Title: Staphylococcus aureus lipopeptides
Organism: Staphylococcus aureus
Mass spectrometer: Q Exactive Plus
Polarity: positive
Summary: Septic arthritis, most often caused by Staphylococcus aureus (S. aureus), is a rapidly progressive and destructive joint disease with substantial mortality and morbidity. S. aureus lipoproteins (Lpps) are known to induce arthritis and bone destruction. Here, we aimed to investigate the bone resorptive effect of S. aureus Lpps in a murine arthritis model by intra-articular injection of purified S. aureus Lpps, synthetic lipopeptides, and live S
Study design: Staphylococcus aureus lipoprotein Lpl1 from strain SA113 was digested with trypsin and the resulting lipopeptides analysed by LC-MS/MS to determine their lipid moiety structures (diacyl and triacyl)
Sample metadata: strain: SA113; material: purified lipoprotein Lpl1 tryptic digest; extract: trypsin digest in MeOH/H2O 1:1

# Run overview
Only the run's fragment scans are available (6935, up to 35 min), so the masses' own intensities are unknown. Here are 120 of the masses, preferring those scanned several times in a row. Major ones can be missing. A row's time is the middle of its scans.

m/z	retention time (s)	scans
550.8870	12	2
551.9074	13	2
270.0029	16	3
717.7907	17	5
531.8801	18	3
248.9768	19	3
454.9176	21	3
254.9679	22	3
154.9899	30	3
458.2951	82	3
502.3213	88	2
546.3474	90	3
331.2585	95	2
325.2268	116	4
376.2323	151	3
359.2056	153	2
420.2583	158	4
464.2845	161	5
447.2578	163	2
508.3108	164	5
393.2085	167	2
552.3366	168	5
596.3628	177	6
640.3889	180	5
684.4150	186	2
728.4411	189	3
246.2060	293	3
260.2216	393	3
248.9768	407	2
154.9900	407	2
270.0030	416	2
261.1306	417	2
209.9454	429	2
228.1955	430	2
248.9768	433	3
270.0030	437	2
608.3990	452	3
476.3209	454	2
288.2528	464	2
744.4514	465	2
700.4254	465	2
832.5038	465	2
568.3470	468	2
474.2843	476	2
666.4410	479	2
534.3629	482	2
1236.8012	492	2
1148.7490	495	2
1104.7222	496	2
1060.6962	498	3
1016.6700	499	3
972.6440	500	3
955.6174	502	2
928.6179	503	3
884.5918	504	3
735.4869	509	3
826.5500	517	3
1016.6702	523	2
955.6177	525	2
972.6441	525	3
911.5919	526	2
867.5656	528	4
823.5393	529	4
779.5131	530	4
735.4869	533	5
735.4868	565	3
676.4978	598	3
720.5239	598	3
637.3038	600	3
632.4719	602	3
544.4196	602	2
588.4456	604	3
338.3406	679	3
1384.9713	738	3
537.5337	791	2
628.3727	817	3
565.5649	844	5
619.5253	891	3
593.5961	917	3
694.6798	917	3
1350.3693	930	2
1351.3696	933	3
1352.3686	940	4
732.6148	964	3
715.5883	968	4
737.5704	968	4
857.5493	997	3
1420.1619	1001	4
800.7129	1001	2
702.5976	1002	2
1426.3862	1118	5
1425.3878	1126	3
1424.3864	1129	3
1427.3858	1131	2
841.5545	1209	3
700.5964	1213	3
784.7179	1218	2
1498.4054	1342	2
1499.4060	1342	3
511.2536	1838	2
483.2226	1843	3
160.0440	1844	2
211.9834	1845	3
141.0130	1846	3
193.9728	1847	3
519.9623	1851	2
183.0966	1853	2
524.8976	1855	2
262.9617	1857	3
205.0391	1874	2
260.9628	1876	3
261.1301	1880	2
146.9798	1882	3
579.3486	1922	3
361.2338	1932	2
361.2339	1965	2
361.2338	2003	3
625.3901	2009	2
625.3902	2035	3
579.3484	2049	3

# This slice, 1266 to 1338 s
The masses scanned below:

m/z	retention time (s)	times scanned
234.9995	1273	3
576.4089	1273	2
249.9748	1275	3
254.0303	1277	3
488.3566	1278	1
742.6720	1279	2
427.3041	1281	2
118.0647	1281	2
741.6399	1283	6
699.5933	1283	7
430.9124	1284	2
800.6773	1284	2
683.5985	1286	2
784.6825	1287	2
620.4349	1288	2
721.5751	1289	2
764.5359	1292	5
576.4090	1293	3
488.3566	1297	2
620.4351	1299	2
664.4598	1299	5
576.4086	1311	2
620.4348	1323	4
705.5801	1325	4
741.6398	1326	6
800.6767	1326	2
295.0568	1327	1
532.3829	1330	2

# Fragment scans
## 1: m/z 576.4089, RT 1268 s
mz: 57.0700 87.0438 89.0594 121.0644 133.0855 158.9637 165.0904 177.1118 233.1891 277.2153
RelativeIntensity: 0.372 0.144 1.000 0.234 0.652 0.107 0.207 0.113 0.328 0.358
Ion formula C30H58NO9+; adduct and structure open. (p = 1.00).
Peak assignments:
  57.0700 = C4H9+
  87.0438 = C4H7O2+
  89.0594 = C4H9O2+
  121.0644 = C8H9O+
  133.0855 = C6H13O3+
  165.0904 = C10H13O2+
  177.1118 = C8H17O4+
  233.1891 = C16H25O+
  277.2153 = C18H29O2+

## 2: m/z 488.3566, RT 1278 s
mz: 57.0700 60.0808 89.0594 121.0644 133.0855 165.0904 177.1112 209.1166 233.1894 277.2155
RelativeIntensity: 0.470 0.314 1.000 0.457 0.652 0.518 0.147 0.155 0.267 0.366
Ion formula C26H50NO7+; adduct and structure open. (p = 1.00). Likely class: Benzene and substituted derivatives.
Peak assignments:
  57.0700 = C4H9+
  121.0644 = C8H9O+
  165.0904 = C10H13O2+
  209.1166 = C12H17O3+
  233.1894 = C16H25O+

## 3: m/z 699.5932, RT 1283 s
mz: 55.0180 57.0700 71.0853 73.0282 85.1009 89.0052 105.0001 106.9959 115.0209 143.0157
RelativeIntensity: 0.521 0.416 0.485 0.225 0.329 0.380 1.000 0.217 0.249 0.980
Ion formula probably C42H83O5S+. A better scan would help confirm this. (p = 0.71).
Peak assignments:
  55.0180 = C3H3O+
  57.0700 = C4H9+
  71.0853 = C5H11+
  73.0282 = C3H5O2+
  85.1009 = C6H13+
  89.0052 = C3H5OS+
  105.0001 = C3H5O2S+
  115.0209 = C5H7OS+
  143.0157 = C6H7O2S+
Structure candidates for C42H82O5S [M+H]+, most likely first:
  octadecyl 3-(3-octadecoxy-3-oxopropyl)sulfinylpropanoate, CCCCCCCCCCCCCCCCCCOC(=O)CCS(=O)CCC(=O)OCCCCCCCCCCCCCCCCCC 0.17
  something else 0.83

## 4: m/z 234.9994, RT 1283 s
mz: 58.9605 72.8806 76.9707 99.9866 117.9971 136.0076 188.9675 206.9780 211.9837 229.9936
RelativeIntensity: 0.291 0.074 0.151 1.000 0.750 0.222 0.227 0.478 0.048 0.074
Likely inorganic or metal-containing ion. (p = 0.80)

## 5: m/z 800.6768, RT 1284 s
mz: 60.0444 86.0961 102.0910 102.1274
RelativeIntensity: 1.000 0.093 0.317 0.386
Low-mass fragments fit 102.1274 C6H16N+, 102.0910 C5H12NO+, 86.0961 C5H12N+, 60.0444 C2H6NO+.

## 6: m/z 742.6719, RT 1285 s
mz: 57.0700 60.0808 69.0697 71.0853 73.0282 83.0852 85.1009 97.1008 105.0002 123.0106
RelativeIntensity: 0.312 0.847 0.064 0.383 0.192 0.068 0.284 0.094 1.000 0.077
Low-mass fragments fit 97.1008 C7H13+, 85.1009 C6H13+, 83.0852 C6H11+, 73.0282 C3H5O2+, 71.0853 C5H11+, 69.0697 C5H9+, 60.0808 C3H10N+, 57.0700 C4H9+.

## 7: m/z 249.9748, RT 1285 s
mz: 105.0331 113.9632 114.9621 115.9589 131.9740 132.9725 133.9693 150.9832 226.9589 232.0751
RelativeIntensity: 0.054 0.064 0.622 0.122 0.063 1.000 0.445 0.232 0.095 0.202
Likely inorganic or metal-containing ion. (p = 0.80)

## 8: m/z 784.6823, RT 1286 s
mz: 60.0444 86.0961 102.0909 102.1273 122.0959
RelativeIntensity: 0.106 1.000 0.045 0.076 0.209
Low-mass fragments fit 122.0959 C8H12N+, 102.1273 C6H16N+, 86.0961 C5H12N+, 60.0444 C2H6NO+.

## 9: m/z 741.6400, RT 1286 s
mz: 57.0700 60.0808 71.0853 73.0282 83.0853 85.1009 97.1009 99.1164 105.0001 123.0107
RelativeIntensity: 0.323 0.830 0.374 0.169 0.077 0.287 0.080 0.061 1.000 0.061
Low-mass fragments fit 99.1164 C7H15+, 97.1009 C7H13+, 85.1009 C6H13+, 83.0853 C6H11+, 73.0282 C3H5O2+, 71.0853 C5H11+, 60.0808 C3H10N+, 57.0700 C4H9+.

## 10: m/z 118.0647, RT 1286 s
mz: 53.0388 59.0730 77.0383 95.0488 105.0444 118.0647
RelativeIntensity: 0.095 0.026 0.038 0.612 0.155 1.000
Ion formula probably C8H8N+.

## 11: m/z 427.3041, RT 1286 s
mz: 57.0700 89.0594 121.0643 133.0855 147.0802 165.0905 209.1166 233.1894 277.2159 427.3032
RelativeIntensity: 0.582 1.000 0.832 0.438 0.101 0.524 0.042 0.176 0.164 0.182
Tentatively CC(C)(C)CC(C)(C)c1ccc(OCCOCCOCCOCCOCCO)cc1 or a related isomer (C24H42O6, [M+H]+). (p = 0.52). Likely class: Benzene and substituted derivatives.
Peak assignments:
  57.0700 = C4H9+
  121.0643 = C8H9O+
  147.0802 = C10H11O+
  165.0905 = C10H13O2+
  209.1166 = C12H17O3+
  233.1894 = C16H25O+
  277.2159 = C18H29O2+
  427.3032 = C24H43O6+ precursor
Structure candidates for C24H42O6 [M+H]+, most likely first:
  CC(C)(C)CC(C)(C)c1ccc(OCCOCCOCCOCCOCCO)cc1 0.40
  something else 0.60

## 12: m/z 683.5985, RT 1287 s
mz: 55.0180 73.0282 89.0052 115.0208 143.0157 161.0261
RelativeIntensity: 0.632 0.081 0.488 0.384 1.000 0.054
Low-mass fragments fit 73.0282 C3H5O2+, 55.0180 C3H3O+. Tentative formulas, best first: C42H83O4S+ 0.11.

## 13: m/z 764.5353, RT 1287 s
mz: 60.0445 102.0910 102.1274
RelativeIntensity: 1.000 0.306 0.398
Low-mass fragments fit 102.1274 C6H16N+, 102.0910 C5H12NO+, 60.0445 C2H6NO+.

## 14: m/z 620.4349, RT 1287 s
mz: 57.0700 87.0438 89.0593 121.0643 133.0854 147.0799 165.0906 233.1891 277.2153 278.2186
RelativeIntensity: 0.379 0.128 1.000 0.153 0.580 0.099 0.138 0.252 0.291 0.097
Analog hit: Nonoxynol-9 | CCCCCCCCCc1ccc(OCCOCCOCCOCCOCCOCCOCCOCCOCCO)cc1 | [M+NH4]+ | delta -14.0157 | -CH2. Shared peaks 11, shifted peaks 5. Ion C32H62NO10+, neutral C32H58O10. Likely change: one CH2 fewer (demethylated form or lower homolog). The formula is firmer than the structure.
Peak assignments:
  57.0700 = C4H9+
  87.0438 = C4H7O2+
  89.0593 = C4H9O2+
  121.0643 = C8H9O+
  133.0854 = C6H13O3+
  147.0799 = C10H11O+
  165.0906 = C10H13O2+
  233.1891 = C16H25O+
  277.2153 = C18H29O2+

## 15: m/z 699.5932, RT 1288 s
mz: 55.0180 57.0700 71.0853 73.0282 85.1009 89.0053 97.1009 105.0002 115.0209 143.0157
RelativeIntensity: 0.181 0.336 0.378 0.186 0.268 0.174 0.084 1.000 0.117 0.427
Ion formula probably C42H83O5S+. A better scan would help confirm this. (p = 0.71).
Peak assignments:
  55.0180 = C3H3O+
  57.0700 = C4H9+
  71.0853 = C5H11+
  73.0282 = C3H5O2+
  85.1009 = C6H13+
  89.0053 = C3H5OS+
  97.1009 = C7H13+
  105.0002 = C3H5O2S+
  115.0209 = C5H7OS+
  143.0157 = C6H7O2S+
Structure candidates for C42H82O5S [M+H]+, most likely first:
  octadecyl 3-(3-octadecoxy-3-oxopropyl)sulfinylpropanoate, CCCCCCCCCCCCCCCCCCOC(=O)CCS(=O)CCC(=O)OCCCCCCCCCCCCCCCCCC 0.17
  something else 0.83

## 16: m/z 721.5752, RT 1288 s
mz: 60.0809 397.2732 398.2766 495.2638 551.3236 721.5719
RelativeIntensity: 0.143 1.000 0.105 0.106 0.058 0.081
Ion formula probably C42H82NaO5S+. Another ion of the same compound would help confirm this. (p = 0.71).
Peak assignments:
  397.2732 = C21H42NaO3S+
  721.5719 = C42H82NaO5S+ precursor

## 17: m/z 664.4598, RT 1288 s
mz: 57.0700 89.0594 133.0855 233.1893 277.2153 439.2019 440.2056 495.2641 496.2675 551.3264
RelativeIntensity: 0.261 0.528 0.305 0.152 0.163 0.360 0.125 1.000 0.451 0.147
Ion formula probably C34H66NO11+. (p = 0.79).
Peak assignments:
  57.0700 = C4H9+
  89.0594 = C4H9O2+
  133.0855 = C6H13O3+
  233.1893 = C16H25O+
  277.2153 = C18H29O2+

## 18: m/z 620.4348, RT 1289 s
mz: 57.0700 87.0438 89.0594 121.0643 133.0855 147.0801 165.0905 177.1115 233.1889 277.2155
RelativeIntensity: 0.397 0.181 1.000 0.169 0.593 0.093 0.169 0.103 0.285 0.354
Level 3: related to the [M+NH4]+ ion of Nonoxynol-9, CCCCCCCCCc1ccc(OCCOCCOCCOCCOCCOCCOCCOCCOCCO)cc1, with -CH2 (-14.0157 Da). 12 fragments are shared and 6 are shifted. Formula C32H58O10, [M+NH4]+. Likely change: one CH2 fewer (demethylated form or lower homolog). The scaffold is a hypothesis.
Peak assignments:
  57.0700 = C4H9+
  87.0438 = C4H7O2+
  89.0594 = C4H9O2+
  121.0643 = C8H9O+
  133.0855 = C6H13O3+
  147.0801 = C10H11O+
  165.0905 = C10H13O2+
  177.1115 = C8H17O4+
  233.1889 = C16H25O+
  277.2155 = C18H29O2+

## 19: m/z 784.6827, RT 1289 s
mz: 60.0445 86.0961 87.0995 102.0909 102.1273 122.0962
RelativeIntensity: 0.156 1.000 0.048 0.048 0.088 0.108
Low-mass fragments fit 122.0962 C8H12N+, 102.1273 C6H16N+, 86.0961 C5H12N+, 60.0445 C2H6NO+.

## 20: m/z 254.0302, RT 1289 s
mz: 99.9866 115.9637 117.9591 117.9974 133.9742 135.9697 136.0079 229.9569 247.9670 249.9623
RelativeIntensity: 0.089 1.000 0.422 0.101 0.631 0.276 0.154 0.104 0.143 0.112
Likely inorganic or metal-containing ion. (p = 0.80)

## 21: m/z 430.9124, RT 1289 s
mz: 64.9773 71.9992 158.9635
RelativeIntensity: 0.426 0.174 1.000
Likely salt cluster ion. (p = 0.65)

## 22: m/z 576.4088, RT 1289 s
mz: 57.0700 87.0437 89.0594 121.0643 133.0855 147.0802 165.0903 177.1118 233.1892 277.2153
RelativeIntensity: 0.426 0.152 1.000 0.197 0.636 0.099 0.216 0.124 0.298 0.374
Ion formula C30H58NO9+; adduct and structure open. (p = 1.00).
Peak assignments:
  57.0700 = C4H9+
  87.0437 = C4H7O2+
  89.0594 = C4H9O2+
  121.0643 = C8H9O+
  133.0855 = C6H13O3+
  147.0802 = C10H11O+
  165.0903 = C10H13O2+
  177.1118 = C8H17O4+
  233.1892 = C16H25O+
  277.2153 = C18H29O2+

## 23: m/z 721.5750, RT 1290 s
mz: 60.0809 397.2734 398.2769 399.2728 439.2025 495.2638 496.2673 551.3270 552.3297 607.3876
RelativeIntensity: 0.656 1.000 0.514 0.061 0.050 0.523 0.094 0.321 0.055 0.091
Ion formula probably C42H82NaO5S+. Another ion of the same compound would help confirm this. Some main peaks are unassigned, so the spectrum may be mixed.

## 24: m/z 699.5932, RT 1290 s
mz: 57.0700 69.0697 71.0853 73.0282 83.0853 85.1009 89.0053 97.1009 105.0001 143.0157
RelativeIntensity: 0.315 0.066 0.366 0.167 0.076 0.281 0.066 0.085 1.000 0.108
Ion formula probably C42H83O5S+. (p = 0.72).
Peak assignments:
  57.0700 = C4H9+
  69.0697 = C5H9+
  71.0853 = C5H11+
  73.0282 = C3H5O2+
  83.0853 = C6H11+
  85.1009 = C6H13+
  89.0053 = C3H5OS+
  97.1009 = C7H13+
  105.0001 = C3H5O2S+
  143.0157 = C6H7O2S+

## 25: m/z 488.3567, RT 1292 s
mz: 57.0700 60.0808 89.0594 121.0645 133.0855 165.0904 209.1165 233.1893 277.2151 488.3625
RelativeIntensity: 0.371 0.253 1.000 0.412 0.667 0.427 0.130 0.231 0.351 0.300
Ion formula C26H50NO7+; adduct and structure open. (p = 1.00). Likely class: Benzene and substituted derivatives.
Peak assignments:
  57.0700 = C4H9+
  121.0645 = C8H9O+
  165.0904 = C10H13O2+
  209.1165 = C12H17O3+
  233.1893 = C16H25O+

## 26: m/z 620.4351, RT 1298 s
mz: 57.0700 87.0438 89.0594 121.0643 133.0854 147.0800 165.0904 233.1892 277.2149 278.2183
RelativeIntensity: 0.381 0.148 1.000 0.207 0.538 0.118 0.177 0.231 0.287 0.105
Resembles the [M+NH4]+ spectrum of Nonoxynol-9 (CCCCCCCCCc1ccc(OCCOCCOCCOCCOCCOCCOCCOCCOCCO)cc1, m/z 634.4525); the precursor differs by -CH2. 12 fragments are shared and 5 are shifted. Likely C32H58O10, observed as [M+NH4]+. Probably one CH2 fewer (demethylated form or lower homolog); the site is not known. Treat the relationship as a lead only.
Peak assignments:
  57.0700 = C4H9+
  87.0438 = C4H7O2+
  89.0594 = C4H9O2+
  121.0643 = C8H9O+
  133.0854 = C6H13O3+
  147.0800 = C10H11O+
  165.0904 = C10H13O2+
  233.1892 = C16H25O+
  277.2149 = C18H29O2+

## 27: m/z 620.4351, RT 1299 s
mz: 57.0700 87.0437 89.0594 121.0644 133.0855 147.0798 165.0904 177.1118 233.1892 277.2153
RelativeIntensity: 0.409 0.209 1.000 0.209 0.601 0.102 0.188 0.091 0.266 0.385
Level 3: related to the [M+NH4]+ ion of Nonoxynol-9, CCCCCCCCCc1ccc(OCCOCCOCCOCCOCCOCCOCCOCCOCCO)cc1, with -CH2 (-14.0157 Da). (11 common, 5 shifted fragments) Formula C32H58O10, [M+NH4]+. Probably one CH2 fewer (demethylated form or lower homolog); the site is not known. The link is tentative.
Peak assignments:
  57.0700 = C4H9+
  87.0437 = C4H7O2+
  89.0594 = C4H9O2+
  121.0644 = C8H9O+
  133.0855 = C6H13O3+
  147.0798 = C10H11O+
  165.0904 = C10H13O2+
  177.1118 = C8H17O4+
  233.1892 = C16H25O+
  277.2153 = C18H29O2+

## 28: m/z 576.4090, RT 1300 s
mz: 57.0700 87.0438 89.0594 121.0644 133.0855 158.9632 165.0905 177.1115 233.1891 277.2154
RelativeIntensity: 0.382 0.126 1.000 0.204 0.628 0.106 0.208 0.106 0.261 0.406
Ion formula C30H58NO9+; adduct and structure open. (p = 0.99). Likely class: Benzene and substituted derivatives.
Peak assignments:
  57.0700 = C4H9+
  87.0438 = C4H7O2+
  89.0594 = C4H9O2+
  121.0644 = C8H9O+
  133.0855 = C6H13O3+
  165.0905 = C10H13O2+
  177.1115 = C8H17O4+
  233.1891 = C16H25O+
  277.2154 = C18H29O2+

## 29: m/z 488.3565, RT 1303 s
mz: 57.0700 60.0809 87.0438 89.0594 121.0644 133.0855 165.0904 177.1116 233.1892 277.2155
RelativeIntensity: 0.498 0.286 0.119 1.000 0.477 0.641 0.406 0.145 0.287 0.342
Ion formula C26H50NO7+; adduct and structure open. (p = 1.00). Likely class: Benzene and substituted derivatives.
Peak assignments:
  57.0700 = C4H9+
  87.0438 = C4H7O2+
  121.0644 = C8H9O+
  165.0904 = C10H13O2+
  233.1892 = C16H25O+

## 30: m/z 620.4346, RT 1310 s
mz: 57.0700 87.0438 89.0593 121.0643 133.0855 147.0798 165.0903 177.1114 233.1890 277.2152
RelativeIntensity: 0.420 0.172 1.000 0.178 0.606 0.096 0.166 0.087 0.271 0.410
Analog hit: Nonoxynol-9 | CCCCCCCCCc1ccc(OCCOCCOCCOCCOCCOCCOCCOCCOCCO)cc1 | [M+NH4]+ | delta -14.0157 | -CH2. (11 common, 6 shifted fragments) Likely C32H58O10, observed as [M+NH4]+. Most simply one CH2 fewer (demethylated form or lower homolog), position undetermined. Treat the relationship as a lead only.
Peak assignments:
  57.0700 = C4H9+
  87.0438 = C4H7O2+
  89.0593 = C4H9O2+
  121.0643 = C8H9O+
  133.0855 = C6H13O3+
  147.0798 = C10H11O+
  165.0903 = C10H13O2+
  177.1114 = C8H17O4+
  233.1890 = C16H25O+
  277.2152 = C18H29O2+

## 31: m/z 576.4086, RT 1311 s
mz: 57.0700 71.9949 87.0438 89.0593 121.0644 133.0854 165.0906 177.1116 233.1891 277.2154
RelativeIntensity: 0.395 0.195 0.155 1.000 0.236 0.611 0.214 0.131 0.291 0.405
Ion formula C30H58NO9+; adduct and structure open. (p = 0.99). Likely class: Benzene and substituted derivatives.
Peak assignments:
  57.0700 = C4H9+
  87.0438 = C4H7O2+
  89.0593 = C4H9O2+
  121.0644 = C8H9O+
  133.0854 = C6H13O3+
  165.0906 = C10H13O2+
  177.1116 = C8H17O4+
  233.1891 = C16H25O+
  277.2154 = C18H29O2+

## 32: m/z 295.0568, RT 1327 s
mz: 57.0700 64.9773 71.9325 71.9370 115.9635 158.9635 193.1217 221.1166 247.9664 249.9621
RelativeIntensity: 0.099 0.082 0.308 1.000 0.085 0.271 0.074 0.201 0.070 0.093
Likely inorganic or metal-containing ion. (p = 0.80)

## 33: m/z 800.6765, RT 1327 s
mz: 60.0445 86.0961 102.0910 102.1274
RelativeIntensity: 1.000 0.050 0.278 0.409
Low-mass fragments fit 102.1274 C6H16N+, 102.0910 C5H12NO+, 60.0445 C2H6NO+.

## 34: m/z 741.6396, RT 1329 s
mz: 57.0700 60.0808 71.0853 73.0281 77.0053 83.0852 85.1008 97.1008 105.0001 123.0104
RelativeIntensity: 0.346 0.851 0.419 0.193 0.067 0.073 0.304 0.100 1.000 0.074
Low-mass fragments fit 97.1008 C7H13+, 85.1008 C6H13+, 83.0852 C6H11+, 73.0281 C3H5O2+, 71.0853 C5H11+, 60.0808 C3H10N+, 57.0700 C4H9+.

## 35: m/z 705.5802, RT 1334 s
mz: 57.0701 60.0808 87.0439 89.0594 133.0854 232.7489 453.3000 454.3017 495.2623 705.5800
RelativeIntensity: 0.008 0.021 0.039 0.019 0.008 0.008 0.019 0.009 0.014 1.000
Low-mass fragments fit 133.0854 C6H13O3+, 89.0594 C4H9O2+, 87.0439 C4H7O2+, 60.0808 C3H10N+, 57.0701 C4H9+.

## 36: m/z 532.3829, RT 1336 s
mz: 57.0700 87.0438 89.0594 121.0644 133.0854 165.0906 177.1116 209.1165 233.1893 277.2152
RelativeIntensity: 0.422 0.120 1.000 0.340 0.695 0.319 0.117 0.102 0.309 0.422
Likely CC(C)(C)CC(C)(C)c1ccc(OCCOCCOCCOCCOCCOCCOCCO)cc1 (C28H50O8, [M+NH4]+). (p = 0.78). Likely class: Benzene and substituted derivatives.
Peak assignments:
  57.0700 = C4H9+ (piece *C(C)(C)C)
  87.0438 = C4H7O2+
  121.0644 = C8H9O+
  165.0906 = C10H13O2+
  209.1165 = C12H17O3+
  233.1893 = C16H25O+ (piece *CCOc1ccc(C(C)(C)CC(C)(C)C)cc1)
  277.2152 = C18H29O2+ (piece *CCOCCOc1ccc(C(C)(C)CC(C)(C)C)cc1)
Structure candidates for C28H50O8 [M+NH4]+, most likely first:
  CC(C)(C)CC(C)(C)c1ccc(OCCOCCOCCOCCOCCOCCOCCO)cc1 0.78
  something else 0.22

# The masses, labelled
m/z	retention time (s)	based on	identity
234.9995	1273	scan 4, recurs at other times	probably an inorganic or metal-containing ion (perhaps background, or a peak's tail)
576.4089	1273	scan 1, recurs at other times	C30H58NO9+ (perhaps background, or a peak's tail)
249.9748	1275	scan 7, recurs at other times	probably an inorganic or metal-containing ion (perhaps background, or a peak's tail)
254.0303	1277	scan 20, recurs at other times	probably an inorganic or metal-containing ion (perhaps background, or a peak's tail)
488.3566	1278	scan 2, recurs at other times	C26H50NO7+ (perhaps background, or a peak's tail)
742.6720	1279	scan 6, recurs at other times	unknown (perhaps background, or a peak's tail)
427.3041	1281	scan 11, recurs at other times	tentatively CC(C)(C)CC(C)(C)c1ccc(OCCOCCOCCOCCOCCO)cc1 or an isomer, C24H42O6 [M+H]+, usually a lab contaminant (perhaps background, or a peak's tail)
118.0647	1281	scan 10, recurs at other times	tentatively C8H8N+ (perhaps background, or a peak's tail)
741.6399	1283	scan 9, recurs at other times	unknown (perhaps background, or a peak's tail)
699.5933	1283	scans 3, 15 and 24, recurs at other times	tentatively C42H83O5S+ (perhaps background, or a peak's tail)
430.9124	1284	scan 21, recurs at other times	probably a salt cluster ion (perhaps background, or a peak's tail)
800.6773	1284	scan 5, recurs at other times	unknown (perhaps background, or a peak's tail)
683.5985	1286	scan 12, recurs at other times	unknown (perhaps background, or a peak's tail)
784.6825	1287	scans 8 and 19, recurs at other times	unknown (perhaps background, or a peak's tail)
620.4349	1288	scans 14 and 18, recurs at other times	probably C32H58O10 [M+NH4]+ (perhaps background, or a peak's tail)
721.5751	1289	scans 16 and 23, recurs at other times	tentatively C42H82NaO5S+ (perhaps background, or a peak's tail)
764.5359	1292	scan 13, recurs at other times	unknown (perhaps background, or a peak's tail)
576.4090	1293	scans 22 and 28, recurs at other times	C30H58NO9+ (perhaps background, or a peak's tail)
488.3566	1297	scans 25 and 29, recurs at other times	C26H50NO7+ (perhaps background, or a peak's tail)
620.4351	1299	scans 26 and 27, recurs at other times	probably C32H58O10 [M+NH4]+ (perhaps background, or a peak's tail)
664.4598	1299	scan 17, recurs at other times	tentatively C34H66NO11+ (perhaps background, or a peak's tail)
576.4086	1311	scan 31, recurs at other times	C30H58NO9+ (perhaps background, or a peak's tail)
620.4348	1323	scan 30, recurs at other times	probably C32H58O10 [M+NH4]+ (perhaps background, or a peak's tail)
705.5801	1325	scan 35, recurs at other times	unknown (perhaps background, or a peak's tail)
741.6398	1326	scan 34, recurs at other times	unknown (perhaps background, or a peak's tail)
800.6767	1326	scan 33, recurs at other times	unknown (perhaps background, or a peak's tail)
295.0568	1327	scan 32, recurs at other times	probably an inorganic or metal-containing ion (perhaps background, or a peak's tail)
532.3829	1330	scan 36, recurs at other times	likely CC(C)(C)CC(C)(C)c1ccc(OCCOCCOCCOCCOCCOCCOCCO)cc1, C28H50O8 [M+NH4]+, usually a lab contaminant (perhaps background, or a peak's tail)